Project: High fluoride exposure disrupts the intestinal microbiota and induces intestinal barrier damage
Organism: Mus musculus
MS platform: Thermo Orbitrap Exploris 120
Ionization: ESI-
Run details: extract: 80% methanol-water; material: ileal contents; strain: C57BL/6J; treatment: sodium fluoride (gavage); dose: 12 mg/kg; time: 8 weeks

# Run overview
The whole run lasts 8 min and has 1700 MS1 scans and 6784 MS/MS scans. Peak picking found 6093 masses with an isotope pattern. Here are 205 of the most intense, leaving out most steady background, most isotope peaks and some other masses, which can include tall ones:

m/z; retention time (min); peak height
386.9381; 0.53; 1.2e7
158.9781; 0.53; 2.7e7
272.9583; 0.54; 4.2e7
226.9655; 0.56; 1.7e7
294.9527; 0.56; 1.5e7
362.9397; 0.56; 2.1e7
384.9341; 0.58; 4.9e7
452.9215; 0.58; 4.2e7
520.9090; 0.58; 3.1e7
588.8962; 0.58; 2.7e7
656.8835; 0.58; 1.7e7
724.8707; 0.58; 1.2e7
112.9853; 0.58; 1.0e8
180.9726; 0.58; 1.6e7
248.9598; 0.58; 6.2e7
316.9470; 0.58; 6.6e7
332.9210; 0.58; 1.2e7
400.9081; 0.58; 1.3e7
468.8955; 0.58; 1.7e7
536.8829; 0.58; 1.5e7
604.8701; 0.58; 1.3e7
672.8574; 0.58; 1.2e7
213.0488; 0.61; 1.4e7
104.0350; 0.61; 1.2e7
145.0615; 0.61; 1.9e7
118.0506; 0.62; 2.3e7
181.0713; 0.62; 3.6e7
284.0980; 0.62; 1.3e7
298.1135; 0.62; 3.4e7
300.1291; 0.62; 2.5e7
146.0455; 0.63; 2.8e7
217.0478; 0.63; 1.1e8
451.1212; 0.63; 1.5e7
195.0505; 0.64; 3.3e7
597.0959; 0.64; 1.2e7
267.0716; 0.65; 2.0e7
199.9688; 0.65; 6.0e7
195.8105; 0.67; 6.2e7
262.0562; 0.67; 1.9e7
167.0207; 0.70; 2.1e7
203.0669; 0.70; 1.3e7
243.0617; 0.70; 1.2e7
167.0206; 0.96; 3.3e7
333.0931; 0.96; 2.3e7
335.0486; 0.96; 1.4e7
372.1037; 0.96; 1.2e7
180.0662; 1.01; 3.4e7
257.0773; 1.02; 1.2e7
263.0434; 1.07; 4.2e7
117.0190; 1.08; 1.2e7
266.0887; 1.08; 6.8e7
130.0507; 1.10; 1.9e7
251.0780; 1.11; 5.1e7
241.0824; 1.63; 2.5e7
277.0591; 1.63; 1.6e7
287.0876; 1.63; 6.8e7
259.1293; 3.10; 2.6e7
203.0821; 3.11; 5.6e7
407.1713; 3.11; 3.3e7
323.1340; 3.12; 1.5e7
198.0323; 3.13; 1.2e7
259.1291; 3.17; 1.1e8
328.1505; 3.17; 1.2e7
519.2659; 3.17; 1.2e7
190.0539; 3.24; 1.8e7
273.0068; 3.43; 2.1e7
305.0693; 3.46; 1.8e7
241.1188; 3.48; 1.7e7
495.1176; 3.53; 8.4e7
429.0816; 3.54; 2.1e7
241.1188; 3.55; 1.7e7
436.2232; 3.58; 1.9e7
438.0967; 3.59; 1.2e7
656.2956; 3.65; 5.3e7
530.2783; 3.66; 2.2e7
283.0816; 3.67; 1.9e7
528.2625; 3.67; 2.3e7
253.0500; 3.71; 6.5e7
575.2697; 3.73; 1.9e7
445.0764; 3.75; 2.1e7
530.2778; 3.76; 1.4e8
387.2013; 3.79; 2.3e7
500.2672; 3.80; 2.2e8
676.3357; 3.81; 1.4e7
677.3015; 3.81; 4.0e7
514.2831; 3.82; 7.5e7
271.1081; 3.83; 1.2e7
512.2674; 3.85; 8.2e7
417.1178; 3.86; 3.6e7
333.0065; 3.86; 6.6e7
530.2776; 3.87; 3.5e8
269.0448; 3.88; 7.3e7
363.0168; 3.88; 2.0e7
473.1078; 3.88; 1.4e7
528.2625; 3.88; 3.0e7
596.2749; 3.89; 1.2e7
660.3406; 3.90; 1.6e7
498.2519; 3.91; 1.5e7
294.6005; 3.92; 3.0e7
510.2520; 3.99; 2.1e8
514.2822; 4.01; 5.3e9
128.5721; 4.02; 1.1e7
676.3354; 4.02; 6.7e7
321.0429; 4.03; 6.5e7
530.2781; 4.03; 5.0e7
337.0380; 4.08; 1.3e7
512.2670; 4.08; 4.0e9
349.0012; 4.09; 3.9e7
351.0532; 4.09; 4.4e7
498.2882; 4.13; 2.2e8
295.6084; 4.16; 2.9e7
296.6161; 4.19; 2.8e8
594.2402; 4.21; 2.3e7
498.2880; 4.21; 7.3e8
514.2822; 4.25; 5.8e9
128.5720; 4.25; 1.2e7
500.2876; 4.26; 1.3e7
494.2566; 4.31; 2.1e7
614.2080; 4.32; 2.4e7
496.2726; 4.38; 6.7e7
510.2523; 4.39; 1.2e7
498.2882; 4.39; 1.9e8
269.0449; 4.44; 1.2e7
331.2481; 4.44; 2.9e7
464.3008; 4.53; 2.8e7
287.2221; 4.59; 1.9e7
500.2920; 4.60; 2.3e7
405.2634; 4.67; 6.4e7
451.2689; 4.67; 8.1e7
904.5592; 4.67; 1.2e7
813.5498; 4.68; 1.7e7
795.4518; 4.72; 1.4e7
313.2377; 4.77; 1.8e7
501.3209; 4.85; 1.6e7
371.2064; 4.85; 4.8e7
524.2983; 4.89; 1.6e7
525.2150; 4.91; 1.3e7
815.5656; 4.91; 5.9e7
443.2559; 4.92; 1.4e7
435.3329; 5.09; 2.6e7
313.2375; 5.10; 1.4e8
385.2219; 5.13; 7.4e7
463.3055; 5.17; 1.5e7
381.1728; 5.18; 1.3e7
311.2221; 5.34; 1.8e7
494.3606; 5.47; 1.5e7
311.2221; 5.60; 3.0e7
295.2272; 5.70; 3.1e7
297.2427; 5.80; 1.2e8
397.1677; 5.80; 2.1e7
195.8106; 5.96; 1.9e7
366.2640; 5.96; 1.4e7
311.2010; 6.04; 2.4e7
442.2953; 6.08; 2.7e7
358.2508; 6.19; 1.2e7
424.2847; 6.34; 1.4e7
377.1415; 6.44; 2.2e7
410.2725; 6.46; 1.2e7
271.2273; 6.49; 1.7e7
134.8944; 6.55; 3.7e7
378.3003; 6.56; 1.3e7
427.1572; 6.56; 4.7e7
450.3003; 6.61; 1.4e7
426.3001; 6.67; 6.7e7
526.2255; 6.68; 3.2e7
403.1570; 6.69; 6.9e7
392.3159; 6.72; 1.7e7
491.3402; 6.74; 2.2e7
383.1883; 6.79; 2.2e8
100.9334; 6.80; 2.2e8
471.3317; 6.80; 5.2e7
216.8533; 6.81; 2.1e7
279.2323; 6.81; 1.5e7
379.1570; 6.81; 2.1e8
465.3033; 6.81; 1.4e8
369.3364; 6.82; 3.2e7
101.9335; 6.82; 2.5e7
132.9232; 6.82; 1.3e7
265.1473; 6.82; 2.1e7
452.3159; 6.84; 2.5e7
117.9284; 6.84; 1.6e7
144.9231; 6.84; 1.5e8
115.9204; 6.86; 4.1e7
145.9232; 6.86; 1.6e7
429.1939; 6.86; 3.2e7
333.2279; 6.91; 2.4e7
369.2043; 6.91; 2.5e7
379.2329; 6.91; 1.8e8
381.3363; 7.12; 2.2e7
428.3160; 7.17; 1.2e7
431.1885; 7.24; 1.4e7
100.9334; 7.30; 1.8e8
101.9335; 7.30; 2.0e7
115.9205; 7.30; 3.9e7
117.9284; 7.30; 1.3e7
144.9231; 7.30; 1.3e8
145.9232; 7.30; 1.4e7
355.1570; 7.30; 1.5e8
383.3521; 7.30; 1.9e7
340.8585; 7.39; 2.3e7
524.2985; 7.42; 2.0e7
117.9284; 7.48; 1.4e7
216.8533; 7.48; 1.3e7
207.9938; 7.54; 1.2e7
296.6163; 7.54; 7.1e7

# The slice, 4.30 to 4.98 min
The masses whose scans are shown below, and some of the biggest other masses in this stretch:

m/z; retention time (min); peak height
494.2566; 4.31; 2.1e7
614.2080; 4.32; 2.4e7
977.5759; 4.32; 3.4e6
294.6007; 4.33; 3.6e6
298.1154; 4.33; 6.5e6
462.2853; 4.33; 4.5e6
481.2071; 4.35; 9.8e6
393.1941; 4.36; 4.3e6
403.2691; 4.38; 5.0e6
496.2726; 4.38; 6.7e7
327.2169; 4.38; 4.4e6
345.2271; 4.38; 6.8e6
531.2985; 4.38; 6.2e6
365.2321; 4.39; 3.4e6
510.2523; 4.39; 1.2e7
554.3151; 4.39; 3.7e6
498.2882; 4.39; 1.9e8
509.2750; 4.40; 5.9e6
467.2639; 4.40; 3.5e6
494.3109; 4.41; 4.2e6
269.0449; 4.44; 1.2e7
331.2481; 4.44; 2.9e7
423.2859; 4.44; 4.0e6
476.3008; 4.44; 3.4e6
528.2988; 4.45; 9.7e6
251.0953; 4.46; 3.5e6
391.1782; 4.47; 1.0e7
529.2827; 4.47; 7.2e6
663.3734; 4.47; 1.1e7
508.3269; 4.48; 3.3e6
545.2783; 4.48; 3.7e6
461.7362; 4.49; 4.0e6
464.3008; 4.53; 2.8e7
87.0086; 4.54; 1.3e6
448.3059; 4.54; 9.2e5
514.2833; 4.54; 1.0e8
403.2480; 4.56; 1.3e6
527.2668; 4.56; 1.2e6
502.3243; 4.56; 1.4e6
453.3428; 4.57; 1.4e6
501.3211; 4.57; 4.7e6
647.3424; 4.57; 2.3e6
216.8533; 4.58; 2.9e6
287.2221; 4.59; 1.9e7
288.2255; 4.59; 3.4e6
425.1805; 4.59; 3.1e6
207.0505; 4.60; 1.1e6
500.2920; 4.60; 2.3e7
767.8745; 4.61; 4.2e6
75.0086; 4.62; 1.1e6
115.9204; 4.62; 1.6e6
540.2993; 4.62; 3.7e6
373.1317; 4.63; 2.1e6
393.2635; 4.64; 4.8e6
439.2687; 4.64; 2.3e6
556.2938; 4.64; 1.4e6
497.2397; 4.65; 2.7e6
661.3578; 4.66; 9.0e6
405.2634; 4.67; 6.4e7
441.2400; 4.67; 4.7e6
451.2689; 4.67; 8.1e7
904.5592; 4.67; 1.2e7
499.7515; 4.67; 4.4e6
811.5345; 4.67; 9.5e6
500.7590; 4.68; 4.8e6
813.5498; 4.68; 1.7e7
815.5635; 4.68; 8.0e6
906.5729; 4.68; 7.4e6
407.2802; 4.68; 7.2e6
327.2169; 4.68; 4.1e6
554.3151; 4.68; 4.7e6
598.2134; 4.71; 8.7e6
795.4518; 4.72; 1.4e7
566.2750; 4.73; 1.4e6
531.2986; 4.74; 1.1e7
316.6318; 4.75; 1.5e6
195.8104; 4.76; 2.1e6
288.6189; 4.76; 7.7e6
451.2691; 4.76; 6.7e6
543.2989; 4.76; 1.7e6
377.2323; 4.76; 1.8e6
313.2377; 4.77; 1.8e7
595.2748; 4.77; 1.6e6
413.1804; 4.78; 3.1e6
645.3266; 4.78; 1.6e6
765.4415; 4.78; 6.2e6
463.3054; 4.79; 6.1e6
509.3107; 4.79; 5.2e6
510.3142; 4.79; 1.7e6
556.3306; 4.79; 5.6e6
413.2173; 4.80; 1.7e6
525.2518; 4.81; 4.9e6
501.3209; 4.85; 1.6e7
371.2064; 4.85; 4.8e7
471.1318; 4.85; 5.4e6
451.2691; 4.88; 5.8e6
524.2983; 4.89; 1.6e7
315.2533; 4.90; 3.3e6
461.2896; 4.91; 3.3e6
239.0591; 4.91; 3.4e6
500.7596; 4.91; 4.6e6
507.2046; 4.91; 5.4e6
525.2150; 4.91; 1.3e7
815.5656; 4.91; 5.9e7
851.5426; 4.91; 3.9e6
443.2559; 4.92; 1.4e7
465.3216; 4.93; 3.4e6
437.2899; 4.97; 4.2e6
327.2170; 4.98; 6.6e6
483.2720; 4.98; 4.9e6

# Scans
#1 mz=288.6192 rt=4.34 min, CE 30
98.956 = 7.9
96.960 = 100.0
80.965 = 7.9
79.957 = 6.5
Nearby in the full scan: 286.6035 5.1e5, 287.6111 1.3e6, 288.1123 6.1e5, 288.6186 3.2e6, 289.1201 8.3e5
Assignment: Likely inorganic or metal-containing ion.

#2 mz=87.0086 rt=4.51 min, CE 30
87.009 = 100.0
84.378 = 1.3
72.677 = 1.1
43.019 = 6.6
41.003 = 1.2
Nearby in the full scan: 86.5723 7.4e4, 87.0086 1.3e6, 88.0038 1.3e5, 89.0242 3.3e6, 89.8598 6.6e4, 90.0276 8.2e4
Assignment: Composition C3H3O3-; not identified further.

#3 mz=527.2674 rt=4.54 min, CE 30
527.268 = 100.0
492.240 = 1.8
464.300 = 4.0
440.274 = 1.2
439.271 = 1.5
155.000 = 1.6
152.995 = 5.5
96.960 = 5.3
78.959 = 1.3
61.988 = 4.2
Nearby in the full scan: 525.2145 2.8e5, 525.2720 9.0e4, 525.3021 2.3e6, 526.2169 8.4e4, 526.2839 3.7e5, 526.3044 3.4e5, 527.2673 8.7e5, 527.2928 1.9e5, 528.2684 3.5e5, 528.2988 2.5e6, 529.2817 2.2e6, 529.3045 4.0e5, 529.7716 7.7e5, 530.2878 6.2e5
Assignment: Ion formula probably C27H43O8S-. This ion alone may not settle the call.

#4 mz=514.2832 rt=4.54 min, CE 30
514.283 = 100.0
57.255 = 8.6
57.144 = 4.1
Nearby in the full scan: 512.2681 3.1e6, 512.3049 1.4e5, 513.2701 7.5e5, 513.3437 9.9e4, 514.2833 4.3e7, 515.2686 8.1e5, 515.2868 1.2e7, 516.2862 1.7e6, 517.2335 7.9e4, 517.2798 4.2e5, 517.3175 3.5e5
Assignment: Ion formula probably C26H44NO7S-. This scan alone may not settle the call.

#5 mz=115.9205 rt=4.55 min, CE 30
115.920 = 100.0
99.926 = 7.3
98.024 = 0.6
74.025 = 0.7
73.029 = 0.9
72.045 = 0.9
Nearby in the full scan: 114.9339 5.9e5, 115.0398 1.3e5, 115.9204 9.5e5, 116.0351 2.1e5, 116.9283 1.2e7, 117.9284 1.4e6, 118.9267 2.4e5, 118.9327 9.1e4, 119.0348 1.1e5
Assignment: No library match. No formula scored well.

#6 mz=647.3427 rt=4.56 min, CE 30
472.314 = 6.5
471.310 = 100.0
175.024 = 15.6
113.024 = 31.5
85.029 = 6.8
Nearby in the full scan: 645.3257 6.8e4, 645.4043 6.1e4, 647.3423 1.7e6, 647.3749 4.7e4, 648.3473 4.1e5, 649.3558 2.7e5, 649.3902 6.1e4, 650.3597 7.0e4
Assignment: Likely formula C35H52O11 ([M-H]-, ion C35H51O11-).

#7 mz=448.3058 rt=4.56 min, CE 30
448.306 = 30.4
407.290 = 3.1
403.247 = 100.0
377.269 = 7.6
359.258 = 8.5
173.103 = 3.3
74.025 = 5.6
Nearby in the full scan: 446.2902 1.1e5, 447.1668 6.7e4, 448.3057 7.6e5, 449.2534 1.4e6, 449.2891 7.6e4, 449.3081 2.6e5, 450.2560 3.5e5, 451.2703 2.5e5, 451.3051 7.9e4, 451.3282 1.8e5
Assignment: [M-H]- of C26H43NO5; a weak lead is Glycoursodeoxycholic acid, CC(CCC(=O)NCC(=O)O)C1CCC2C3C(O)CC4CC(O)CCC4(C)C3CCC12C or something close to it.

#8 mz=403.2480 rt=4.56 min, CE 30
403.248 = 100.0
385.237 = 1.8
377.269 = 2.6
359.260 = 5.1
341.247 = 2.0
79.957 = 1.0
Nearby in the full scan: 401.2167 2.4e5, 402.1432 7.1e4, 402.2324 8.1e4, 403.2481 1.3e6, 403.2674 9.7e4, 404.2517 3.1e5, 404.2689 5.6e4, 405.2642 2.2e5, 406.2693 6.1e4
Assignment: Comes out with scan 7, which has this ion among its fragments, so it may be a piece formed before the scan. From this scan alone: Likely formula C24H36O5 ([M-H]-, ion C24H35O5-).

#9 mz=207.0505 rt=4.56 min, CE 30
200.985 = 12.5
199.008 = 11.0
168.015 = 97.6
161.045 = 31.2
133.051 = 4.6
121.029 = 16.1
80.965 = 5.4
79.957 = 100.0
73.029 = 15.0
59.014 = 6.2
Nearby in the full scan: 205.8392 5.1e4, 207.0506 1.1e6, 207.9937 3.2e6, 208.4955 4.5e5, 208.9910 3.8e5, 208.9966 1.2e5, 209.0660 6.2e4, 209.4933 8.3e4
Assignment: Composition C7H11O7-; not identified further. Some main peaks are unassigned, so the spectrum may be mixed.

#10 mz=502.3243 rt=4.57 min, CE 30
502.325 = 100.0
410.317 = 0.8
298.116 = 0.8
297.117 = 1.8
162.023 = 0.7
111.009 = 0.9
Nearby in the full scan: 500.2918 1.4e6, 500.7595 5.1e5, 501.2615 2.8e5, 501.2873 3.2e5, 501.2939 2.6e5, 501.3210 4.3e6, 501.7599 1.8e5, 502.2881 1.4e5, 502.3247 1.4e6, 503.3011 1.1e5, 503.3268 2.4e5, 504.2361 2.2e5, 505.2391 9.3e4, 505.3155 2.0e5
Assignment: Ion formula probably C30H45O6-. What was isolated is the M+1 isotope of that ion.

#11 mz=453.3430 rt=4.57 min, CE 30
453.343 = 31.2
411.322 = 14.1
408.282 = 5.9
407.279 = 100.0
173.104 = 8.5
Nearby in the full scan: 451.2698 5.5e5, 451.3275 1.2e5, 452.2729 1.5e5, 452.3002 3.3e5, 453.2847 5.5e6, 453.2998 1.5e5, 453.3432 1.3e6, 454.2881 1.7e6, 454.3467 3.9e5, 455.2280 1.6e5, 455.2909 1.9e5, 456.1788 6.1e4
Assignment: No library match. Formula candidates: C24H45N4O4-, score 0.92. The first would be C24H46N4O4 as [M-H]-. The spectrum may be mixed.

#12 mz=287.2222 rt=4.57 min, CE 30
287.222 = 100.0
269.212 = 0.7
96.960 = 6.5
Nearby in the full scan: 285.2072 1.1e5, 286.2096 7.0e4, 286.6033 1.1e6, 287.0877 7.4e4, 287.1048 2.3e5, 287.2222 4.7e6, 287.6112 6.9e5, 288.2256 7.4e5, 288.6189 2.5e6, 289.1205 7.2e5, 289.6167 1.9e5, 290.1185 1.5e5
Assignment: Ion formula probably C16H31O4-.

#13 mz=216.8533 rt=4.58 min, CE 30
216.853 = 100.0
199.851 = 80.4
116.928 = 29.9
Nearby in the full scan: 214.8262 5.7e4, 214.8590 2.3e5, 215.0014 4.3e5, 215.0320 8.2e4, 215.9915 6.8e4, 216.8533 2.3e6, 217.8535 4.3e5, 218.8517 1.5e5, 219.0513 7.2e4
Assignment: Likely inorganic or metal-containing ion.

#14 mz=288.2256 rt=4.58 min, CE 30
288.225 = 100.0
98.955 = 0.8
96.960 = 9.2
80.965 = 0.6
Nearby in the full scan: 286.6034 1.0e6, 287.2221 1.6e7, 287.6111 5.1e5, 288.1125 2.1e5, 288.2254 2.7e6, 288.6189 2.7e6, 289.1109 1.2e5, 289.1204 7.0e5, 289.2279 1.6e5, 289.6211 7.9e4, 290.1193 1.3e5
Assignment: Composition C16H31O4-; not identified further. What was isolated is the M+1 isotope of that ion. The spectrum may be mixed.

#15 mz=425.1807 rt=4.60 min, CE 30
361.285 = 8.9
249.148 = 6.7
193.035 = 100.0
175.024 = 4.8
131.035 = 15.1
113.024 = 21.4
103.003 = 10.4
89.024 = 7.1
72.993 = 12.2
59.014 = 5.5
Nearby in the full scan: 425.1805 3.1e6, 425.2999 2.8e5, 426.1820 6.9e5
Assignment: Fragments: 193.035 C6H9O7-, 131.035 C5H7O4-, 113.024 C5H5O3-. Likely formula C21H30O9 ([M-H]-, ion C21H29O9-).

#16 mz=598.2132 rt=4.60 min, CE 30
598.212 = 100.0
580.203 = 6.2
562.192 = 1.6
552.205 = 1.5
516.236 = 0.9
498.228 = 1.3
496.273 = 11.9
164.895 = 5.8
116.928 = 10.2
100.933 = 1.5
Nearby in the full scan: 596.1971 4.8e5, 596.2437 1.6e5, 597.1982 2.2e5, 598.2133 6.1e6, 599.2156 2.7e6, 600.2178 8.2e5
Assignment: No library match. No formula scored well. Precursor loses H2O to 580.203, 2 H2O to 562.192.

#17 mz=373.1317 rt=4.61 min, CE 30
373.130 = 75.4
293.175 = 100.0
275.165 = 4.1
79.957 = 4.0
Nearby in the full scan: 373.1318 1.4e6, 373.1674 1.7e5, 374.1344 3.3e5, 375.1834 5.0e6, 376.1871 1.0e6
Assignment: Likely formula C17H26O7S ([M-H]-, ion C17H25O7S-).

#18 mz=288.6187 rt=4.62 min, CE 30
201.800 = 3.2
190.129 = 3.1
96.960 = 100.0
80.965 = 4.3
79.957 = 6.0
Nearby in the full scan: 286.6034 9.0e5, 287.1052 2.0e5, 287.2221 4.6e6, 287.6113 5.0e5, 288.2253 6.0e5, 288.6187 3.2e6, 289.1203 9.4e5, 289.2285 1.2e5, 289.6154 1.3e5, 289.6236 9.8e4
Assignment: Likely inorganic or metal-containing ion.

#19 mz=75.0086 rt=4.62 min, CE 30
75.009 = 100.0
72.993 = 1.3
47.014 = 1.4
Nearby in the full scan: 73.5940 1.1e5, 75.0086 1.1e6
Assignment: Likely formula C2H4O3 ([M-H]-, ion C2H3O3-). This scan alone may not settle the call.
Candidates for C2H4O3 [M-H]-, with the chance of each: Glycolic acid, O=C(O)CO: 43% | Peracetic acid, CC(=O)OO: 11% | oxirane-2,3-diol, OC1OC1O: 8% | not listed: 38%

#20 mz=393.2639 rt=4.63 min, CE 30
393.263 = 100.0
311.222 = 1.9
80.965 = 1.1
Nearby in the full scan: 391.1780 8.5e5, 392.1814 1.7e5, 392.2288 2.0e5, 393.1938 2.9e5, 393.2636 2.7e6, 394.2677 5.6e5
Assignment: Ion formula probably C23H37O5-.

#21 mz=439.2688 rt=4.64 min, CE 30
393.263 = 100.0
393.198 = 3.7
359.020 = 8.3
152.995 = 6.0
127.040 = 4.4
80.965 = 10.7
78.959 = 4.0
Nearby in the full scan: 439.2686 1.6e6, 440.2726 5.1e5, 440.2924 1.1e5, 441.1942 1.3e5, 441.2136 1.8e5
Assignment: Ion formula probably C24H39O7-. Likely class: Steroids and steroid derivatives.

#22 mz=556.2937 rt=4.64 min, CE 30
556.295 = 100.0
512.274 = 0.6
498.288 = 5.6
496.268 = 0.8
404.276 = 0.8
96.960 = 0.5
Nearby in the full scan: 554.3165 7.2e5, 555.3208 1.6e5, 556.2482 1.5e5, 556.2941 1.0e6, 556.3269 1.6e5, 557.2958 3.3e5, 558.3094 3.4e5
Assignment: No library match. Formula candidates: C28H46NO8S-, score 0.15.

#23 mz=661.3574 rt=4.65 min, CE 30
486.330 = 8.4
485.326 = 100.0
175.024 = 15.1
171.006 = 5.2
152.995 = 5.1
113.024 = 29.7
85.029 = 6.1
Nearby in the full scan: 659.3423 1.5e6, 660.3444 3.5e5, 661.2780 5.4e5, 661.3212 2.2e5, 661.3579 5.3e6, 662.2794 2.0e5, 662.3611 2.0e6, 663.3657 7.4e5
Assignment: Likely formula C36H54O11 ([M-H]-, ion C36H53O11-).

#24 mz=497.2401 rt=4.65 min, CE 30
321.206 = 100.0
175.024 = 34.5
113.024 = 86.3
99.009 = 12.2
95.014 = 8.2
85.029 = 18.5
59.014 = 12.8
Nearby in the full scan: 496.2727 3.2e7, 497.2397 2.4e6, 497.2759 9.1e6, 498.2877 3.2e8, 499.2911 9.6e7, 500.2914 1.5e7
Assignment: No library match. No formula scored well. The spectrum may be mixed.

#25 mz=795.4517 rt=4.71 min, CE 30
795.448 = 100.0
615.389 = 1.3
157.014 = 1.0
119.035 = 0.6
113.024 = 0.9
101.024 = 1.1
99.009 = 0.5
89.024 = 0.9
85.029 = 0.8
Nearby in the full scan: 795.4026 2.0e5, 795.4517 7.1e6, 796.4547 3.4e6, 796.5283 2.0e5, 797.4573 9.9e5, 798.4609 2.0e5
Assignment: Likely formula C42H68O14 ([M-H]-, ion C42H67O14-). Likely class: Prenol lipids.

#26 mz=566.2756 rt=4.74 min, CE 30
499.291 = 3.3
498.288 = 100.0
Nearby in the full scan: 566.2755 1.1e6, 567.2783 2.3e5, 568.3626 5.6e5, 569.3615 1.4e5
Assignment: Ion formula probably C27H45NNaO8S-. This ion alone may not settle the call.

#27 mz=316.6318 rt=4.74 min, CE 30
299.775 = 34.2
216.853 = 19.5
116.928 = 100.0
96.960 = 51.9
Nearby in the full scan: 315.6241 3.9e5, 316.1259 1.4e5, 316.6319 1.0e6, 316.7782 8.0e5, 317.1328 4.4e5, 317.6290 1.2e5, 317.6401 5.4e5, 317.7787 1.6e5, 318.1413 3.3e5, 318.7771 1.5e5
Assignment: Likely inorganic or metal-containing ion. The spectrum may be mixed.

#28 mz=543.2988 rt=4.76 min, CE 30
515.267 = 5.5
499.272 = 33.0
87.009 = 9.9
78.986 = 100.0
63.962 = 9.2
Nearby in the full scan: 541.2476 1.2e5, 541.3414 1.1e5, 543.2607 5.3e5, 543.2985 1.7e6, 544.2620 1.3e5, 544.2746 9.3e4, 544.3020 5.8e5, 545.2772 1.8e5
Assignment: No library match. Formula candidates: C28H47O8S-, score 0.86. The first would be C28H48O8S as [M-H]-.

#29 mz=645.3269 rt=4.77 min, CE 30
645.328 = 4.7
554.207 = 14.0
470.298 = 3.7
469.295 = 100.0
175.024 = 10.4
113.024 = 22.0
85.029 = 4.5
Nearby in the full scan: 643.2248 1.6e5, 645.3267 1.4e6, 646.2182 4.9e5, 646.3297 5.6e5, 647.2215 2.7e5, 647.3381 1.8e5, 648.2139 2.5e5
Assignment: Likely formula C35H50O11 ([M-H]-, ion C35H49O11-).

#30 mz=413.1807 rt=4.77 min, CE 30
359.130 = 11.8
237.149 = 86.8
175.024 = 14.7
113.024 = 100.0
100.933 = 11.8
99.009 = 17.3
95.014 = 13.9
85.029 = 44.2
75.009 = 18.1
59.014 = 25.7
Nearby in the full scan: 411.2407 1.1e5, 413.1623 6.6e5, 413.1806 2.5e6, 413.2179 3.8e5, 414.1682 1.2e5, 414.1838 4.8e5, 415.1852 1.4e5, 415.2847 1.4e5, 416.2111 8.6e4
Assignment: Assigned product ions: 237.149 C14H21O3-, 113.024 C5H5O3-, 99.009 C4H3O3-, 85.029 C4H5O2-, 75.009 C2H3O3-, 59.014 C2H3O2-. Likely formula C20H30O9 ([M-H]-, ion C20H29O9-).

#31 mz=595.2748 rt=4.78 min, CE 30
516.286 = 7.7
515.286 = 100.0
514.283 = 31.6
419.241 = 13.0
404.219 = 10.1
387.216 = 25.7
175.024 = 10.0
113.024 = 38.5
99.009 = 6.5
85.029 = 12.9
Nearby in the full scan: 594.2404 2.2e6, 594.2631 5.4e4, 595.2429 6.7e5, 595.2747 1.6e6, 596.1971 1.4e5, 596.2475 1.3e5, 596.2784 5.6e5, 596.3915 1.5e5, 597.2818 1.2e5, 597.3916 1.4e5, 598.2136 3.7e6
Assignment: Fragments: 387.216 C23H31O5-, 175.024 C6H7O6-, 113.024 C5H5O3-, 99.009 C4H3O3-, 85.029 C4H5O2-. Likely formula C30H44O12 ([M-H]-, ion C30H43O12-).

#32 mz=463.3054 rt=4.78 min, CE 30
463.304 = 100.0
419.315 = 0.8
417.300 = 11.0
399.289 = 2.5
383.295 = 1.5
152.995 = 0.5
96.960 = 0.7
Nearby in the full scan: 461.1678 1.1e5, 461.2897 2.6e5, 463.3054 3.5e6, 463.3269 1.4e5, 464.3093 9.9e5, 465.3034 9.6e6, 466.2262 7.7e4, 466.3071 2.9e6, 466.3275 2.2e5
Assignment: Composition C27H43O6-; not identified further.

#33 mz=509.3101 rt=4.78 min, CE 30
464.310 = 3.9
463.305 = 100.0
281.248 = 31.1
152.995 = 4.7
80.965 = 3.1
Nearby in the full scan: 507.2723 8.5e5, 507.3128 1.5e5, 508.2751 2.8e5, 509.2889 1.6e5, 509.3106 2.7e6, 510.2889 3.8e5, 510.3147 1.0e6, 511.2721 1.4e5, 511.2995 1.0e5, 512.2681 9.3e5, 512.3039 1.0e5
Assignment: Peaks explained: 463.305 C27H43O6-, 281.248 C18H33O2-. Composition C28H45O8-; not identified further.

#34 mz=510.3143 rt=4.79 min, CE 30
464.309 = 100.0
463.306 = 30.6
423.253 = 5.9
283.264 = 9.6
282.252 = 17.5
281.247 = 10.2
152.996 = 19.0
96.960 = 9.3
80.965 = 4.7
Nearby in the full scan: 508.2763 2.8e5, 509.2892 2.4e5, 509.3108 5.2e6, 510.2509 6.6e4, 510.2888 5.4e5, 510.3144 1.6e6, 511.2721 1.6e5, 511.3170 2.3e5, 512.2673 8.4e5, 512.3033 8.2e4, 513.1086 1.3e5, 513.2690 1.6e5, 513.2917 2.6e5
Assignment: Composition C28H45O8-; not identified further. What was isolated is the M+1 isotope of that ion.

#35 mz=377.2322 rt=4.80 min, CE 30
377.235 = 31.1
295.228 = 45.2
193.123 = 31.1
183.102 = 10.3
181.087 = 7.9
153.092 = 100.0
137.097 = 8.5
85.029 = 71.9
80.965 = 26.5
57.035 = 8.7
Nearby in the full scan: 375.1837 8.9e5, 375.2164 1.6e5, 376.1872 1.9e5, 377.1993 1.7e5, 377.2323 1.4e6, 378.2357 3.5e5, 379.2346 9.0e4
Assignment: Likely the lipid FA 22:5;O3 (C22H34O5, [M-H]-).

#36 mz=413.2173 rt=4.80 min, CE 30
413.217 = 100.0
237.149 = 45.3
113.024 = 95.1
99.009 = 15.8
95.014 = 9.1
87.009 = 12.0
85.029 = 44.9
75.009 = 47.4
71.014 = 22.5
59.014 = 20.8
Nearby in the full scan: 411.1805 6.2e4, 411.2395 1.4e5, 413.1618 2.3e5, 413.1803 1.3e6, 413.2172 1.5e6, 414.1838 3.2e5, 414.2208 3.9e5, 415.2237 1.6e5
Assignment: Assigned product ions: 237.149 C14H21O3-, 113.024 C5H5O3-, 85.029 C4H5O2-, 75.009 C2H3O3-. Likely formula C21H34O8 ([M-H]-, ion C21H33O8-). The spectrum may be mixed.

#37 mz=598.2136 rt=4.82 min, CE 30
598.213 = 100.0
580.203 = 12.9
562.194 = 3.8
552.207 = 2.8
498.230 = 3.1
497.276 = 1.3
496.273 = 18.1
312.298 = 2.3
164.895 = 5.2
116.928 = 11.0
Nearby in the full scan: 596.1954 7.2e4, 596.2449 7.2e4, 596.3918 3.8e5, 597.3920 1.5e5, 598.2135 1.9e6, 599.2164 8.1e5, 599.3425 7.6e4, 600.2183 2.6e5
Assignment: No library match. No formula scored well. Precursor loses H2O to 580.203, 2 H2O to 562.194.

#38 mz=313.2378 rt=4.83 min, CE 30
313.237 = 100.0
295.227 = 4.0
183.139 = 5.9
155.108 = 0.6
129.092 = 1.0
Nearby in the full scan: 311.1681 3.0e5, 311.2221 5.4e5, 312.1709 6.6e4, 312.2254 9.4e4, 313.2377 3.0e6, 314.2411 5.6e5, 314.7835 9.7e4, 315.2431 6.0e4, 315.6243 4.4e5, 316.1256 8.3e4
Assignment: A weak lead: FA 18:1;O2, C18H34O4, [M-H]-.

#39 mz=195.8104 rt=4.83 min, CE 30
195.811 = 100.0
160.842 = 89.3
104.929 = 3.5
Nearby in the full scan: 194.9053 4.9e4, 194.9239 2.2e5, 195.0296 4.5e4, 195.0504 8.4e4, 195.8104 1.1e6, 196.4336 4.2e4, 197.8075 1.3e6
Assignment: Likely inorganic or metal-containing ion. This scan alone may not settle the call.

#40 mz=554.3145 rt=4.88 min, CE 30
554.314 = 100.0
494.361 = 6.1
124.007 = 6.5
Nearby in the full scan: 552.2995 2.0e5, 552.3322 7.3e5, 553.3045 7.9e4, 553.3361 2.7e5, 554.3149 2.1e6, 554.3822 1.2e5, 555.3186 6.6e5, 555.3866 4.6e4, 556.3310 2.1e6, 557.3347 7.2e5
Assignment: Likely formula C29H49NO7S ([M-H]-, ion C29H48NO7S-). This scan alone may not settle the call.

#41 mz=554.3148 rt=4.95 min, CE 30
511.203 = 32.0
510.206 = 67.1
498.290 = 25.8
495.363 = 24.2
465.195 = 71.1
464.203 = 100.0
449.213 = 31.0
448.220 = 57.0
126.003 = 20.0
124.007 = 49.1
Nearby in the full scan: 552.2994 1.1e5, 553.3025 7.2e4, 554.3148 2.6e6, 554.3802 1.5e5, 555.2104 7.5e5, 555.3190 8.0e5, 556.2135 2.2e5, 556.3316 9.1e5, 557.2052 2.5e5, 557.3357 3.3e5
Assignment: Ion formula probably C29H48NO7S-. This scan alone may not settle the call. Some main peaks are unassigned, so the spectrum may be mixed.

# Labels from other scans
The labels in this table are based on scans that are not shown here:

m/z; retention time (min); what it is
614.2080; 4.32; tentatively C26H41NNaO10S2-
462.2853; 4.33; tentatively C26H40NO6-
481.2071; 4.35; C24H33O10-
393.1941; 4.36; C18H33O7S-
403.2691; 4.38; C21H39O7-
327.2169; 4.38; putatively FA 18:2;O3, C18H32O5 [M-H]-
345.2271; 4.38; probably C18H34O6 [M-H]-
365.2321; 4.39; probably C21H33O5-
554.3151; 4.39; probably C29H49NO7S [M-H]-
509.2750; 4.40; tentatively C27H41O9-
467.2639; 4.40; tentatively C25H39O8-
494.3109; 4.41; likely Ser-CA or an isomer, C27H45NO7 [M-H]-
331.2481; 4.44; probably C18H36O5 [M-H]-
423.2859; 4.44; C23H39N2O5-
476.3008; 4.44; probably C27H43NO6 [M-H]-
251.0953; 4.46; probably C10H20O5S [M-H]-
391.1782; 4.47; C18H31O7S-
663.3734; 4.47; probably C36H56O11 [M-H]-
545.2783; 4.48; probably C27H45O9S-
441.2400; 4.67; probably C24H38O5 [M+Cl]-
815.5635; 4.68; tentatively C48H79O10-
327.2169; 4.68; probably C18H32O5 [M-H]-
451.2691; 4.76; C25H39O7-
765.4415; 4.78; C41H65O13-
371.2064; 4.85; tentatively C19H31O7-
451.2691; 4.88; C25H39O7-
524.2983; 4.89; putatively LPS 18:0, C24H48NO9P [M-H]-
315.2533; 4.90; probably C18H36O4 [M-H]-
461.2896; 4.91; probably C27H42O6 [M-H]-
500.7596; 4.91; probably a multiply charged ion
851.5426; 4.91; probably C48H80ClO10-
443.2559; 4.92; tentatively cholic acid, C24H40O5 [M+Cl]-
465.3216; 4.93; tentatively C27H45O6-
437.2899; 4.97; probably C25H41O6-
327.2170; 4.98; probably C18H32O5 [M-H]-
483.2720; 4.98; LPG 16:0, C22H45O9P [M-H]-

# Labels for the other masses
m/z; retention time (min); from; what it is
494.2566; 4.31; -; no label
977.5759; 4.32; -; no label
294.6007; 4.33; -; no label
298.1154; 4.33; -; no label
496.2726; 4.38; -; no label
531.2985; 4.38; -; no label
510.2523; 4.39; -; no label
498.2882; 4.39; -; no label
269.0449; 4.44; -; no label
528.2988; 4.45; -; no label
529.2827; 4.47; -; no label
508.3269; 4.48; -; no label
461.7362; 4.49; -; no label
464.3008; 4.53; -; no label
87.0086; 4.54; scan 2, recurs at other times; C3H3O3- (perhaps background, or a peak's tail)
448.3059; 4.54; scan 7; tentatively Glycoursodeoxycholic acid or an isomer, C26H43NO5 [M-H]-
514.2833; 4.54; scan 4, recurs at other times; tentatively C26H44NO7S- (perhaps background, or a peak's tail)
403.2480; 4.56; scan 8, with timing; C24H35O5-, probably an in-source fragment of the molecule that gives 448.3059 (tentatively Glycoursodeoxycholic acid or an isomer)
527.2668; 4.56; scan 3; tentatively C27H43O8S-
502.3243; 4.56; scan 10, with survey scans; probably an isotope peak of 501.3211
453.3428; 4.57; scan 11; no label
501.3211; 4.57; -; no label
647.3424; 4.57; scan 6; probably C35H52O11 [M-H]-
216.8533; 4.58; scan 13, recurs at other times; probably an inorganic or metal-containing ion (perhaps background, or a peak's tail)
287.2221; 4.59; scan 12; tentatively C16H31O4-
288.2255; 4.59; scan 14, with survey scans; probably an isotope peak of 287.2221
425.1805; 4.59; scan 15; probably C21H30O9 [M-H]-
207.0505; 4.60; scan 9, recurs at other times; probably C7H11O7- (the spectrum may be mixed) (perhaps background, or a peak's tail)
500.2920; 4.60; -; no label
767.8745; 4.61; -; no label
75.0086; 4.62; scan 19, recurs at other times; probably C2H4O3 [M-H]- (perhaps background, or a peak's tail)
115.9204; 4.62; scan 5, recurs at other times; no label (perhaps background, or a peak's tail)
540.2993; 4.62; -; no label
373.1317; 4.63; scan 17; probably C17H26O7S [M-H]-
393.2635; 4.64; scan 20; tentatively C23H37O5-
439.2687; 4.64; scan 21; tentatively C24H39O7-
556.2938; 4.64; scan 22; no label
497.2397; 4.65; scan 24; no label
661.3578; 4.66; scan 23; probably C36H54O11 [M-H]-
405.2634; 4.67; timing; probably [M-H]- of the molecule that gives 441.2400 (C24H38O5)
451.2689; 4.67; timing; probably [M+HCOO]- of the molecule that gives 441.2400 (C24H38O5)
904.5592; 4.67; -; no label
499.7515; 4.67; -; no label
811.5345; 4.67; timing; probably [2M-H]- of the molecule that gives 441.2400 (C24H38O5)
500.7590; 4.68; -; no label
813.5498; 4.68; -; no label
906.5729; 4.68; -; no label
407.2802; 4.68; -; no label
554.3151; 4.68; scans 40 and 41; probably C29H49NO7S [M-H]-
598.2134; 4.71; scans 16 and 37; no label
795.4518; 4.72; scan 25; probably C42H68O14 [M-H]-
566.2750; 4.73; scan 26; tentatively C27H45NNaO8S-
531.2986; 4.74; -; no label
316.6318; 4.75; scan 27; probably an inorganic or metal-containing ion
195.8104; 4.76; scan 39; probably an inorganic or metal-containing ion
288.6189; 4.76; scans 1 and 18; probably an inorganic or metal-containing ion
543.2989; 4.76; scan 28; no label
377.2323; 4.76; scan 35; likely FA 22:5;O3, C22H34O5 [M-H]-
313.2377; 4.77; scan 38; tentatively FA 18:1;O2, C18H34O4 [M-H]-
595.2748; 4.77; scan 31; probably C30H44O12 [M-H]-
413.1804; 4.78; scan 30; probably C20H30O9 [M-H]-
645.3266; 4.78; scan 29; probably C35H50O11 [M-H]-
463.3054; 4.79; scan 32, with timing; C27H43O6-, probably an in-source fragment of the molecule that gives 509.3107 (C28H45O8-)
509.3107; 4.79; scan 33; C28H45O8-
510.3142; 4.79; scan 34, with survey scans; probably an isotope peak of 509.3107
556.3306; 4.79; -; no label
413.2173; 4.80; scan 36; probably C21H34O8 [M-H]- (the spectrum may be mixed)
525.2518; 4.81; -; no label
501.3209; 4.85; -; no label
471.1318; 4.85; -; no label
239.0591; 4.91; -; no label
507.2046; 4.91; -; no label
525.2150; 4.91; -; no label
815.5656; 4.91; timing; probably [2M-H]- of the molecule that gives 443.2559 (tentatively cholic acid)

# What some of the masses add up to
- At 4.54 min, 2 masses probably come from one molecule, tentatively Glycoursodeoxycholic acid or an isomer (C26H43NO5): 448.3059 [M-H]- and 403.2480 fragment.
- At 4.67 min, 4 masses probably come from one molecule, C24H38O5: 441.2400 [M+Cl]-, 405.2634 [M-H]-, 451.2689 [M+HCOO]- and 811.5345 [2M-H]-.
- At 4.92 min, 2 masses probably come from one molecule, tentatively cholic acid (C24H40O5): 443.2559 [M+Cl]- and 815.5656 [2M-H]-.